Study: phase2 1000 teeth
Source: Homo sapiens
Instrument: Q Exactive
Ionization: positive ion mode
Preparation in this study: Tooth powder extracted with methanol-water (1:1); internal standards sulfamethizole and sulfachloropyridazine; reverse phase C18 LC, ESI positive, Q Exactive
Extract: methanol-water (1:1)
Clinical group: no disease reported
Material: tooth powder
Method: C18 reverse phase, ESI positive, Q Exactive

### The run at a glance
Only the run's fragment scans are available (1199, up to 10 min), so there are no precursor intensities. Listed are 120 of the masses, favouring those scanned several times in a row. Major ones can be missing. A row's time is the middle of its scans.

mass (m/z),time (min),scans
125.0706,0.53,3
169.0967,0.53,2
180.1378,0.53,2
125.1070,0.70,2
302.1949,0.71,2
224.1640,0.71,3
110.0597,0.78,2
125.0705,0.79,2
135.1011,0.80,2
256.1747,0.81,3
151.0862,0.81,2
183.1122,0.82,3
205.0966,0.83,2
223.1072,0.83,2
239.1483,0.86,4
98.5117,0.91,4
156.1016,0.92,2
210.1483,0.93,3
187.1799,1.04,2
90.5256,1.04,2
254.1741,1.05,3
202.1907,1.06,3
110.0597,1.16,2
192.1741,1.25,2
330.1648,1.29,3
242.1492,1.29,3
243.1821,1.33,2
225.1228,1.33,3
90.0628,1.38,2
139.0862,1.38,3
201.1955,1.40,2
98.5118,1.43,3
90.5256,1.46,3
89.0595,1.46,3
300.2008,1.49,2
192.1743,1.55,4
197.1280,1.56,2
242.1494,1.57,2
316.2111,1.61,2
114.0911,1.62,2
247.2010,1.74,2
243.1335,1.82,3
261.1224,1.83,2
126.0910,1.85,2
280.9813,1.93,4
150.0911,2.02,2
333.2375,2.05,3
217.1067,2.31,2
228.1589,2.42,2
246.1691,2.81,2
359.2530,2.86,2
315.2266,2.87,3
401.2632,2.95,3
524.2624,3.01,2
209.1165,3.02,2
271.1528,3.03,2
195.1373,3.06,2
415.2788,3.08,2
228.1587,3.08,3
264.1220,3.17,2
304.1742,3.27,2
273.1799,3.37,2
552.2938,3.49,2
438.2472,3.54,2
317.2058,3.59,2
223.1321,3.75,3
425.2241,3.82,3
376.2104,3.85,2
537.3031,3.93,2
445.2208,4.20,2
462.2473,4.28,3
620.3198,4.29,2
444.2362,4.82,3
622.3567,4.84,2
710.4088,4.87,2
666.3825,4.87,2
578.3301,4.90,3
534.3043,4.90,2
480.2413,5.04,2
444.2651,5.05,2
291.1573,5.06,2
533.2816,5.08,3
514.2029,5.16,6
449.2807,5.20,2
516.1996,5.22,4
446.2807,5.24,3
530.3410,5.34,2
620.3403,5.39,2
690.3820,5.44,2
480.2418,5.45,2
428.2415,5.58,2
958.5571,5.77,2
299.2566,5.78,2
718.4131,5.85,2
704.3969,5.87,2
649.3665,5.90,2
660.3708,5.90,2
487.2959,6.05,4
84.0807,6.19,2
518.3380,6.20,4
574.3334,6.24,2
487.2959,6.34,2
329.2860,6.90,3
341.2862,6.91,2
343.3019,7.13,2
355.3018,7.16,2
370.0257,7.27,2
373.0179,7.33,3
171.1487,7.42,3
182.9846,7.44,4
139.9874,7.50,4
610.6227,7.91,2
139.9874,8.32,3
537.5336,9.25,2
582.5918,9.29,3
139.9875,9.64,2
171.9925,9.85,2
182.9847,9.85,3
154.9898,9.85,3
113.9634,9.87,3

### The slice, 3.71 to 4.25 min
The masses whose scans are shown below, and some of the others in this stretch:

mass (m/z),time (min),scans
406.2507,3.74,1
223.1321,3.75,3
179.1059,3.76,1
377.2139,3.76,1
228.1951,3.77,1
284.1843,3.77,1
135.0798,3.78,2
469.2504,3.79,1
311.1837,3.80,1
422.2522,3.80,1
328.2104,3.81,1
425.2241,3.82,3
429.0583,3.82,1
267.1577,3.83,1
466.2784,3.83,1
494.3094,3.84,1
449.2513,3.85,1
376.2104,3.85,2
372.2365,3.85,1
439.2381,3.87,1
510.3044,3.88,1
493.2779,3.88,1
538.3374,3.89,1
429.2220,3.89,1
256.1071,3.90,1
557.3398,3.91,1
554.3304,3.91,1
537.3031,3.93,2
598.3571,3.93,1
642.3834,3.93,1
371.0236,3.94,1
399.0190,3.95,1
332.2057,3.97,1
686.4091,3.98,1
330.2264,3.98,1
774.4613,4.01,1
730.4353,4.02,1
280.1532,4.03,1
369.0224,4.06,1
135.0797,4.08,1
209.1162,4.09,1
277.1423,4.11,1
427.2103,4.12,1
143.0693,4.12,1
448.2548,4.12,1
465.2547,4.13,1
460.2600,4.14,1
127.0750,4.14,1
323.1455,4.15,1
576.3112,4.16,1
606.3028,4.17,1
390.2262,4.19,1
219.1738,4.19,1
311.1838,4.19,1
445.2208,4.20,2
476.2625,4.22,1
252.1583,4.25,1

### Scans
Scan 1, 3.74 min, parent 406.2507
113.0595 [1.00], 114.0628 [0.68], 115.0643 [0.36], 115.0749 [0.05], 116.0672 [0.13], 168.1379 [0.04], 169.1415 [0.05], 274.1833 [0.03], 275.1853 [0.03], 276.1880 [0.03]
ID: Fragments with one fitting formula: 115.0749 C6H11O2+, 113.0595 C6H9O2+.

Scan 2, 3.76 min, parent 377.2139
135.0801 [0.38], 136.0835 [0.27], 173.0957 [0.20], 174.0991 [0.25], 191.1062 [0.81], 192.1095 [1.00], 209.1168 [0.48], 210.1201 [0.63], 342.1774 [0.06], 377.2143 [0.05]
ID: The ion is C21H30NO5+. What was isolated is the M+1 isotope of that ion.

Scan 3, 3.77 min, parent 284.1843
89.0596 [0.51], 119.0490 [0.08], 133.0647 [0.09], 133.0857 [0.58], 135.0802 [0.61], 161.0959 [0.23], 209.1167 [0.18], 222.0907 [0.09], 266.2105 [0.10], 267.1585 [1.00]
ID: Ion C15H26NO4+, likely [M+NH4]+ of C15H22O4; structure open.
Peaks:
119.0490 = C8H7O+
133.0647 = C9H9O+
135.0802 = C9H11O+ loss of C6H15NO3
209.1167 = C12H17O3+ loss of C3H9NO
267.1585 = C15H23O4+ loss of NH3

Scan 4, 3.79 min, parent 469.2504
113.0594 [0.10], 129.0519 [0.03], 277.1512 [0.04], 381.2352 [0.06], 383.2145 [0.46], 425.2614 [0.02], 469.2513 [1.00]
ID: Ion C21H38N2NaO8+, likely [M+Na]+ of C21H38N2O8; structure open. Class: Carboxylic acids and derivatives.
Peaks:
113.0594 = C6H9O2+
129.0519 = C4H10NaO3+
277.1512 = C13H22N2NaO3+ loss of C8H16O5
381.2352 = C18H34N2NaO5+ loss of C3H4O3
383.2145 = C17H32N2NaO6+ loss of C4H6O2
425.2614 = C20H38N2NaO6+ loss of CO2
469.2513 = precursor

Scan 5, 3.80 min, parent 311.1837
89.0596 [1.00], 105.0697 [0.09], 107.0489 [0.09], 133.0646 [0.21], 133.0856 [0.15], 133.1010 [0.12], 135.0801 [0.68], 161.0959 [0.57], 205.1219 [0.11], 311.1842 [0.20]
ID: Best ion formula, uncertain: C17H27O5+.
Peaks:
105.0697 = C8H9+
107.0489 = C7H7O+
133.0646 = C9H9O+ loss of C8H18O4
133.1010 = C10H13+ loss of C7H14O5
135.0801 = C9H11O+ loss of C8H16O4
161.0959 = C11H13O+ loss of C6H14O4
205.1219 = C13H17O2+ loss of C4H10O3
311.1842 = precursor

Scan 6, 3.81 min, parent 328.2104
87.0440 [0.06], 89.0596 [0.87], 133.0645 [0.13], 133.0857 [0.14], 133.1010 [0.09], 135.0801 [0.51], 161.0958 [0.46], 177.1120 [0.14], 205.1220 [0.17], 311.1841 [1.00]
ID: Ion C17H30NO5+, likely [M+NH4]+ of C17H26O5; structure open.
Peaks:
87.0440 = C4H7O2+
133.0645 = C9H9O+
133.1010 = C10H13+ loss of C7H17NO5
135.0801 = C9H11O+ loss of C8H19NO4
161.0958 = C11H13O+
311.1841 = C17H27O5+ loss of NH3

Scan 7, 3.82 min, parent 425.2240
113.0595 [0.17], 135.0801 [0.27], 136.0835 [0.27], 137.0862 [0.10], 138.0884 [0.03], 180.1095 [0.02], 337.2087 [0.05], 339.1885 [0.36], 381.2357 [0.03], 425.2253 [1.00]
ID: Fragments with one fitting formula: 135.0801 C9H11O+, 113.0595 C6H9O2+.

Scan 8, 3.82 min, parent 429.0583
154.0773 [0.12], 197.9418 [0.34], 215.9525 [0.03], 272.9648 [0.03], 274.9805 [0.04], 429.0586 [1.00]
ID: Likely inorganic or metal-containing ion.

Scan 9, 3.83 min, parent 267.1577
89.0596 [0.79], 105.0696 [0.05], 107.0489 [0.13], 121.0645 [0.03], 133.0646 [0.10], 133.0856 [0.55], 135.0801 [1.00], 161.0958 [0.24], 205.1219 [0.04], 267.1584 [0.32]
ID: Appears at about the same time as scan 3, and the two masses fit one molecule, C15H22O4, as [M+NH4]+ there and [M+H]+ here. That would make the ion C15H23O4+.
Peaks:
105.0696 = C8H9+ loss of C7H14O4
107.0489 = C7H7O+ loss of C8H16O3
133.0646 = C9H9O+ loss of C6H14O3
135.0801 = C9H11O+ loss of C6H12O3
161.0958 = C11H13O+ loss of C4H10O3
205.1219 = C13H17O2+ loss of C2H6O2
267.1584 = precursor

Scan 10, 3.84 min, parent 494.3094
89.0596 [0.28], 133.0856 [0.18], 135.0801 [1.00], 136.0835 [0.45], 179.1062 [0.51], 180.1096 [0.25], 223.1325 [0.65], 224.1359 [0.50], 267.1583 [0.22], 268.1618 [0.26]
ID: Ion C27H44NO7+, likely [M+NH4]+ of C27H40O7; structure open.
Peaks:
135.0801 = C9H11O+
179.1062 = C11H15O2+
223.1325 = C13H19O3+
267.1583 = C15H23O4+

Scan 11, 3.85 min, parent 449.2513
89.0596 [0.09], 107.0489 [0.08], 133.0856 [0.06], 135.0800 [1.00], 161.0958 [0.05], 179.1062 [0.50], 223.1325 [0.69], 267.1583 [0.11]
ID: Ion C25H37O7+, likely [M+H]+ of C25H36O7; structure open.
Structure candidates for C25H36O7 [M+H]+, most likely first:
CC(C)(c1ccc(OCCOCCO)cc1)c1ccc(OCCOCCOCCO)cc1 (in silico) 14%
CC(C)(c1ccc(OCCOCCO)cc1)c1ccc(OCCOCCO)c(CCO)c1 7%
CC(C)(c1ccc(OCCO)cc1)c1ccc(OCCOCCOCCOCCO)cc1 (in silico) 5%
not listed 74%
Peaks:
107.0489 = C7H7O+
135.0800 = C9H11O+
161.0958 = C11H13O+
179.1062 = C11H15O2+
223.1325 = C13H19O3+
267.1583 = C15H23O4+ loss of C10H14O3

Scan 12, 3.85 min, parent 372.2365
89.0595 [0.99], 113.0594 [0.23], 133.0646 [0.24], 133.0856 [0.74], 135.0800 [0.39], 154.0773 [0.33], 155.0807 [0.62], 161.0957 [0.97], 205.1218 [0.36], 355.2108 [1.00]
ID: Best ion formula, uncertain: C19H34NO6+.
Peaks:
89.0595 = C4H9O2+
113.0594 = C6H9O2+
133.0646 = C9H9O+
133.0856 = C6H13O3+
135.0800 = C9H11O+
154.0773 = C12H10+•
161.0957 = C11H13O+
355.2108 = C19H31O6+ loss of NH3

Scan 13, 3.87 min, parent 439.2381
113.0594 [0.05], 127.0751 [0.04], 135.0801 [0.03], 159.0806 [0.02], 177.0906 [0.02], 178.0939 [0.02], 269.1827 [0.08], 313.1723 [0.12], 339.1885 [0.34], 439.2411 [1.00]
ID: Fragments with one fitting formula: 135.0801 C9H11O+, 127.0751 C7H11O2+, 113.0594 C6H9O2+.

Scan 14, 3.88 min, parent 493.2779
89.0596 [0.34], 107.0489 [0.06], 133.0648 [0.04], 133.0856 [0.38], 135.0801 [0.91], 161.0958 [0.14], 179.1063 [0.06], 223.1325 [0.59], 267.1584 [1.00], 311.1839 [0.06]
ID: The ion is C27H41O8+. Class: Benzene and substituted derivatives.
Peaks:
107.0489 = C7H7O+
135.0801 = C9H11O+
161.0958 = C11H13O+
179.1063 = C11H15O2+
223.1325 = C13H19O3+
267.1584 = C15H23O4+
311.1839 = C17H27O5+ loss of C10H14O3

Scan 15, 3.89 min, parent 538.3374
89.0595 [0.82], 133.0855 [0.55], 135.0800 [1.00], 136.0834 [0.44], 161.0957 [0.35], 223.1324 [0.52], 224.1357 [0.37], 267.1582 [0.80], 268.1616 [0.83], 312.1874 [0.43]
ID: Fragments with one fitting formula: 135.0800 C9H11O+, 133.0855 C6H13O3+, 89.0595 C4H9O2+. Possible markers: 133.0855 (polyethylene glycol unit), 89.0595 (polyethylene glycol unit).

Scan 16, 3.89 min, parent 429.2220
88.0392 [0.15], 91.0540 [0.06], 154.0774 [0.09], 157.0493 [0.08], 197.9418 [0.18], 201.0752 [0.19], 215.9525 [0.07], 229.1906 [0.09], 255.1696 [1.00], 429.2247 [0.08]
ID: Ion C20H33N2O8+, likely [M+H]+ of C20H32N2O8; structure open.
Peaks:
88.0392 = C3H6NO2+
91.0540 = C7H7+
157.0493 = C7H9O4+
201.0752 = C9H13O5+
229.1906 = C12H25N2O2+
255.1696 = C13H23N2O3+ loss of C7H10O5
429.2247 = precursor

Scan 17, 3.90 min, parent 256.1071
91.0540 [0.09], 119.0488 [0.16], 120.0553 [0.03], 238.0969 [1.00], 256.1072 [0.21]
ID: Ion C14H14N3O2+, likely [M+H]+ of C14H13N3O2; structure open.
Structure candidates for C14H13N3O2 [M+H]+, most likely first:
2-(benzotriazol-2-yl)-4-(2-hydroxyethyl)phenol, OCCc1ccc(O)c(-n2nc3ccccc3n2)c1 37%
2-(benzotriazol-2-yl)-4-(1-hydroxyethyl)phenol, CC(O)c1ccc(O)c(-n2nc3ccccc3n2)c1 6%
1-[2-(benzotriazol-2-yl)phenyl]ethane-1,1-diol, CC(O)(O)c1ccccc1-n1nc2ccccc2n1 5%
3-(benzotriazol-2-yl)-4-(2-hydroxyethyl)phenol, OCCc1ccc(O)cc1-n1nc2ccccc2n1 4%
not listed 48%
Peaks:
91.0540 = C7H7+ loss of C7H7N3O2
119.0488 = C8H7O+ loss of C6H7N3O
238.0969 = C14H12N3O+ loss of H2O
256.1072 = precursor

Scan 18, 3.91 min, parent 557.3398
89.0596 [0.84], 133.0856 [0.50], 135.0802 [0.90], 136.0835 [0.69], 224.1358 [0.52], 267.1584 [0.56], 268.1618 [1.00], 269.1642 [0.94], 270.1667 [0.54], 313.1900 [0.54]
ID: Fragments with one fitting formula: 135.0802 C9H11O+, 133.0856 C6H13O3+, 89.0596 C4H9O2+. Possible markers: 133.0856 (polyethylene glycol unit), 89.0596 (polyethylene glycol unit).

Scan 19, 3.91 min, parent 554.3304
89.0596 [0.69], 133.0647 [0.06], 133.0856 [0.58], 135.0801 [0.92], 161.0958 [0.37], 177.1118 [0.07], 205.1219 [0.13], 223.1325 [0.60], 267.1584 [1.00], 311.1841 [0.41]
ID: Ion C29H48NO9+, likely [M+NH4]+ of C29H44O9; structure open.
Structure candidates for C29H44O9 [M+NH4]+, most likely first:
CC(C)(c1ccc(OCCOCCOCCO)cc1)c1ccc(OCCOCCOCCOCCO)cc1 (in silico) 16%
CC(C)(c1ccc(OCCOCCOCCO)cc1)c1ccc(OCCOCCOCCO)c(CCO)c1 6%
not listed 78%
Peaks:
89.0596 = C4H9O2+
133.0647 = C9H9O+
133.0856 = C6H13O3+
135.0801 = C9H11O+
161.0958 = C11H13O+
177.1118 = C8H17O4+
205.1219 = C13H17O2+
223.1325 = C13H19O3+
267.1584 = C15H23O4+
311.1841 = C17H27O5+

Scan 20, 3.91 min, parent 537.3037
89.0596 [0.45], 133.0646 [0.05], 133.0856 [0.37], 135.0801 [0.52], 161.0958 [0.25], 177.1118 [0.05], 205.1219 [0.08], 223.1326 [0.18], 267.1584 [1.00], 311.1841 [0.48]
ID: Elutes with scan 19, and the two masses fit one molecule, C29H44O9, as [M+NH4]+ there and [M+H]+ here. So this ion is probably C29H45O9+.
Peaks:
89.0596 = C4H9O2+
133.0646 = C9H9O+
133.0856 = C6H13O3+
135.0801 = C9H11O+
161.0958 = C11H13O+
177.1118 = C8H17O4+
205.1219 = C13H17O2+
223.1326 = C13H19O3+
267.1584 = C15H23O4+
311.1841 = C17H27O5+

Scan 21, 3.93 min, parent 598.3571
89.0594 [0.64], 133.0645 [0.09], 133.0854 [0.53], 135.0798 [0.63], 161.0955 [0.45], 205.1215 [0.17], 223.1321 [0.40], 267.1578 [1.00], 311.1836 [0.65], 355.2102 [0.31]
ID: Tentatively CC(C)(c1ccc(OCCOCCOCCOCCO)cc1)c1ccc(OCCOCCOCCOCCO)cc1 or a related isomer (C31H48O10, [M+NH4]+).
Structure candidates for C31H48O10 [M+NH4]+, most likely first:
CC(C)(c1ccc(OCCOCCOCCOCCO)cc1)c1ccc(OCCOCCOCCOCCO)cc1 37%
CCC(c1ccc(OCCOCCOCCOCCO)cc1)c1ccc(OCCOCCOCCOCCO)cc1 7%
CC(C)(c1ccc(OCCOCCOCCO)cc1)c1ccc(OCCOCCOCCOCCO)c(CCO)c1 3%
not listed 53%
Peaks:
89.0594 = C4H9O2+
133.0645 = C9H9O+
133.0854 = C6H13O3+
135.0798 = C9H11O+
161.0955 = C11H13O+
205.1215 = C13H17O2+
223.1321 = C13H19O3+
267.1578 = C15H23O4+
311.1836 = C17H27O5+
355.2102 = C19H31O6+

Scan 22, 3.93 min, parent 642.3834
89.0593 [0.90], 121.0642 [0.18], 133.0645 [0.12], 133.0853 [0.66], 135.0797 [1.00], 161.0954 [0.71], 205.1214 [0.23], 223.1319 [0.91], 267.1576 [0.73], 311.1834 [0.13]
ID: Ion C33H56NO11+, likely [M+NH4]+ of C33H52O11; structure open.
Structure candidates for C33H52O11 [M+NH4]+, most likely first:
CC(C)(c1ccc(OCCOCCOCCOCCO)cc1)c1ccc(OCCOCCOCCOCCOCCO)cc1 (in silico) 19%
not listed 81%
Peaks:
89.0593 = C4H9O2+
121.0642 = C8H9O+
133.0645 = C9H9O+
133.0853 = C6H13O3+
135.0797 = C9H11O+
161.0954 = C11H13O+
205.1214 = C13H17O2+
223.1319 = C13H19O3+
267.1576 = C15H23O4+
311.1834 = C17H27O5+

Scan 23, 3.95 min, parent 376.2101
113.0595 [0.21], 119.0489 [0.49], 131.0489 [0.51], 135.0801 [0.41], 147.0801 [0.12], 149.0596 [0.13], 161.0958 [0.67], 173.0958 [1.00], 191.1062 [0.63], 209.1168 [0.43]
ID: The ion is C21H30NO5+.
Peaks:
113.0595 = C6H9O2+
119.0489 = C8H7O+
131.0489 = C9H7O+
135.0801 = C9H11O+
147.0801 = C10H11O+
149.0596 = C9H9O2+
161.0958 = C11H13O+
173.0958 = C12H13O+
191.1062 = C12H15O2+ loss of C9H15NO3
209.1168 = C12H17O3+ loss of C9H13NO2

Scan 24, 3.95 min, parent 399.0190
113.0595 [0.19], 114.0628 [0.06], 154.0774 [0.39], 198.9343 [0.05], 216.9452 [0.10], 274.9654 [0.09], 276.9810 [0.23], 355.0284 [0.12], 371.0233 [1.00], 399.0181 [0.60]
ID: Mass differences fit CO to 371.0233, CO2 to 355.0284. Fragments with one fitting formula: 113.0595 C6H9O2+.

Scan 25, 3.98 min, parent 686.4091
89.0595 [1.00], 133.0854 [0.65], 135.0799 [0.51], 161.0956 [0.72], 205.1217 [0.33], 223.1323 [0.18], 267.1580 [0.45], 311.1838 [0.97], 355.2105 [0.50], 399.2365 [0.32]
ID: Ion C35H60NO12+, likely [M+NH4]+ of C35H56O12; structure open.
Structure candidates for C35H56O12 [M+NH4]+, most likely first:
CC(C)(c1ccc(OCCOCCOCCOCCOCCO)cc1)c1ccc(OCCOCCOCCOCCOCCO)cc1 18%
CC(C)(c1ccc(OCCOCCOCCOCCO)cc1)c1ccc(OCCOCCOCCOCCOCCOCCO)cc1 (in silico) 7%
not listed 75%
Peaks:
89.0595 = C4H9O2+
133.0854 = C6H13O3+
135.0799 = C9H11O+
161.0956 = C11H13O+
205.1217 = C13H17O2+
223.1323 = C13H19O3+
267.1580 = C15H23O4+
311.1838 = C17H27O5+
355.2105 = C19H31O6+
399.2365 = C21H35O7+

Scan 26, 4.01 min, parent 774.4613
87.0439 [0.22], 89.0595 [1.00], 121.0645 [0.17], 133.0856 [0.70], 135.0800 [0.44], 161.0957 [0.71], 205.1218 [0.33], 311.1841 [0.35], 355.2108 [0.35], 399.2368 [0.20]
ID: Tentatively CC(C)(c1ccc(OCCOCCOCCOCCOCCOCCO)cc1)c1ccc(OCCOCCOCCOCCOCCOCCO)cc1 or a related isomer (C39H64O14, [M+NH4]+).
Structure candidates for C39H64O14 [M+NH4]+, most likely first:
CC(C)(c1ccc(OCCOCCOCCOCCOCCOCCO)cc1)c1ccc(OCCOCCOCCOCCOCCOCCO)cc1 12%
not listed 88%
Peaks:
87.0439 = C4H7O2+
89.0595 = C4H9O2+
121.0645 = C8H9O+
133.0856 = C6H13O3+
135.0800 = C9H11O+
161.0957 = C11H13O+
205.1218 = C13H17O2+
311.1841 = C17H27O5+
355.2108 = C19H31O6+
399.2368 = C21H35O7+

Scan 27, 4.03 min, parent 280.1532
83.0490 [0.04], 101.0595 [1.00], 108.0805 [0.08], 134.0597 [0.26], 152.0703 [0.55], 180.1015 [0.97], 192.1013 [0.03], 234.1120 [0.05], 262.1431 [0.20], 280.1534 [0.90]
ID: The ion is C15H22NO4+. Class: Benzene and substituted derivatives.
Peaks:
101.0595 = C5H9O2+ loss of C10H13NO2
108.0805 = C7H10N+ loss of C8H12O4
134.0597 = C8H8NO+ loss of C7H14O3
152.0703 = C8H10NO2+ loss of C7H12O2
180.1015 = C10H14NO2+ loss of C5H8O2
234.1120 = C13H16NO3+ loss of C2H6O
262.1431 = C15H20NO3+ loss of H2O
280.1534 = precursor

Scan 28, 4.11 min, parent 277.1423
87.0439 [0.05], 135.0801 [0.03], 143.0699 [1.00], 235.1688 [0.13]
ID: Best ion formula, uncertain: C16H21O4+. Possibly formed in the source.
Peaks:
87.0439 = C4H7O2+ loss of C12H14O2
143.0699 = C7H11O3+ loss of C9H10O

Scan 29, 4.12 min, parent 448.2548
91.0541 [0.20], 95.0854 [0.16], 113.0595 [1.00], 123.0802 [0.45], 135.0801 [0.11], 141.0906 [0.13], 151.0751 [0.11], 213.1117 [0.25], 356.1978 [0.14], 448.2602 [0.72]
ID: Fragments with one fitting formula: 141.0906 C8H13O2+, 135.0801 C9H11O+, 123.0802 C8H11O+, 113.0595 C6H9O2+, 95.0854 C7H11+, 91.0541 C7H7+. Possible markers: 91.0541 (benzyl or tropylium).

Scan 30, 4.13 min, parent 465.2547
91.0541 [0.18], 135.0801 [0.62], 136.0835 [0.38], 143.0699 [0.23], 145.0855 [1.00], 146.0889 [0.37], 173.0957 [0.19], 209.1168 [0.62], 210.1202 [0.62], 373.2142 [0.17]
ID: Fragments with one fitting formula: 145.0855 C7H13O3+, 143.0699 C7H11O3+, 135.0801 C9H11O+, 91.0541 C7H7+. Possible markers: 91.0541 (benzyl or tropylium).

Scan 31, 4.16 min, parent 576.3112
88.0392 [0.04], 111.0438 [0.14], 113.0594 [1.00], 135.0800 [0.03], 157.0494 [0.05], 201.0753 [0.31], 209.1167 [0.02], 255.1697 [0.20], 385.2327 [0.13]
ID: Fragments with one fitting formula: 113.0594 C6H9O2+, 111.0438 C6H7O2+.

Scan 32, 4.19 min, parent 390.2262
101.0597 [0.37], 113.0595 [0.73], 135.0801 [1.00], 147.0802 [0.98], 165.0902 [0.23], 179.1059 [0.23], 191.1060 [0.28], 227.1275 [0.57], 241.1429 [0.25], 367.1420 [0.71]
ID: Ion C22H32NO5+, likely [M+NH4]+ of C22H28O5; structure open.
Peaks:
101.0597 = C5H9O2+
113.0595 = C6H9O2+
135.0801 = C9H11O+
147.0802 = C10H11O+
165.0902 = C10H13O2+
179.1059 = C11H15O2+
191.1060 = C12H15O2+ loss of C10H17NO3
227.1275 = C12H19O4+ loss of C10H13NO
241.1429 = C13H21O4+ loss of C9H11NO

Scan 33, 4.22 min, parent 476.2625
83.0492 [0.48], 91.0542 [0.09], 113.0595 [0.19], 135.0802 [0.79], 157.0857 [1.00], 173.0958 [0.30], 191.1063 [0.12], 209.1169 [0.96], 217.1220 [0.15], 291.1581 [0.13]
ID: Ion C26H38NO7+, likely [M+NH4]+ of C26H34O7; structure open.
Peaks:
83.0492 = C5H7O+
91.0542 = C7H7+
113.0595 = C6H9O2+
135.0802 = C9H11O+
157.0857 = C8H13O3+
173.0958 = C12H13O+
191.1063 = C12H15O2+
209.1169 = C12H17O3+
217.1220 = C14H17O2+
291.1581 = C17H23O4+ loss of C9H15NO3

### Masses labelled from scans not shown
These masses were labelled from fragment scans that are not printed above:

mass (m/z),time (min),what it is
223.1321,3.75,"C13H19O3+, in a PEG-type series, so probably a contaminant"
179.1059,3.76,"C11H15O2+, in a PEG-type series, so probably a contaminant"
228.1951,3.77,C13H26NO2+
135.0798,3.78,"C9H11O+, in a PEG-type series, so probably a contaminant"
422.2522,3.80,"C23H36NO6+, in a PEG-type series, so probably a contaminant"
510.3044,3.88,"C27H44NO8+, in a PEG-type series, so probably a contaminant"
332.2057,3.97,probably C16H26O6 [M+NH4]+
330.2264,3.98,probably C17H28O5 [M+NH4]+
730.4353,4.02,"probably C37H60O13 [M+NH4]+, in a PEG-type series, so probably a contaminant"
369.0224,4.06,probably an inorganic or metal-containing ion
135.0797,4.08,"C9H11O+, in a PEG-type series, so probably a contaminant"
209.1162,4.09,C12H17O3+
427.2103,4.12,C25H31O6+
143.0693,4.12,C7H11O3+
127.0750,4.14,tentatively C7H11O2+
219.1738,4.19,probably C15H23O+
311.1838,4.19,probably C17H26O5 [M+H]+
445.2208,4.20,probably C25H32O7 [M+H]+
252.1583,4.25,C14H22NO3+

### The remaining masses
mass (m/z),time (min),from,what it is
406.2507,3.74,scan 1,unknown
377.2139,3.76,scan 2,perhaps an isotope peak of C21H30NO5+
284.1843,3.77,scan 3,probably C15H22O4 [M+NH4]+
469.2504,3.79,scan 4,probably C21H38N2O8 [M+Na]+
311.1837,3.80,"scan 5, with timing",probably [M+H]+ of the molecule that gives 328.2104 (C17H26O5)
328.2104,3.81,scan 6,probably C17H26O5 [M+NH4]+
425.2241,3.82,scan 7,unknown
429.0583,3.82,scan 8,probably an inorganic or metal-containing ion
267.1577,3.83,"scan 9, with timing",probably [M+H]+ of the molecule that gives 284.1843 (C15H22O4)
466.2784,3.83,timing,probably [M+NH4]+ of the molecule that gives 449.2513 (C25H36O7)
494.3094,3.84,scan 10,probably C27H40O7 [M+NH4]+
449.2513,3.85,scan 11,probably C25H36O7 [M+H]+
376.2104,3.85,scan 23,C21H30NO5+
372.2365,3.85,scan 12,tentatively C19H34NO6+
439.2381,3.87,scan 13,unknown
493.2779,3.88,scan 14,C27H41O8+
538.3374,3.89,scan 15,unknown
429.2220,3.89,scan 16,probably C20H32N2O8 [M+H]+
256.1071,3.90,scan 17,probably C14H13N3O2 [M+H]+
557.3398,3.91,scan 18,unknown
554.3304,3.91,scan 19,"probably C29H44O9 [M+NH4]+, in a PEG-type series, so probably a contaminant"
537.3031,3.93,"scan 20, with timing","probably [M+H]+ of the molecule that gives 554.3304 (C29H44O9), in a PEG-type series, so probably a contaminant"
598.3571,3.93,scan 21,"tentatively CC(C)(c1ccc(OCCOCCOCCOCCO)cc1)c1ccc(OCCOCCOCCOCCO)cc1 or an isomer, C31H48O10 [M+NH4]+, usually a lab contaminant"
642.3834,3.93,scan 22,"probably C33H52O11 [M+NH4]+, in a PEG-type series, so probably a contaminant"
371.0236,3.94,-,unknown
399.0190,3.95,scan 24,unknown
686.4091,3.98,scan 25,"probably C35H56O12 [M+NH4]+, in a PEG-type series, so probably a contaminant"
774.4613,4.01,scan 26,"tentatively CC(C)(c1ccc(OCCOCCOCCOCCOCCOCCO)cc1)c1ccc(OCCOCCOCCOCCOCCOCCO)cc1 or an isomer, C39H64O14 [M+NH4]+, usually a lab contaminant"
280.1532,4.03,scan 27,C15H22NO4+
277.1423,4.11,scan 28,tentatively C16H21O4+
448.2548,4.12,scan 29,unknown
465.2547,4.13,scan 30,unknown
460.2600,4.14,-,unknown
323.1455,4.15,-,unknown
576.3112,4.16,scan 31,unknown
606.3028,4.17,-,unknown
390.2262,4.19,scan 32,probably C22H28O5 [M+NH4]+
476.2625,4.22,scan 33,probably C26H34O7 [M+NH4]+

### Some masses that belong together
- At 3.77 min, 2 masses probably come from one molecule, C15H22O4: 284.1843 [M+NH4]+ and 267.1577 [M+H]+.
- At 3.81 min, 2 masses probably come from one molecule, C17H26O5: 328.2104 [M+NH4]+ and 311.1837 [M+H]+.
- At 3.85 min, 2 masses probably come from one molecule, C25H36O7: 449.2513 [M+H]+ and 466.2784 [M+NH4]+.
- At 3.91 min, 2 masses probably come from one molecule, C29H44O9, in a PEG-type series, so probably a contaminant: 554.3304 [M+NH4]+ and 537.3031 [M+H]+.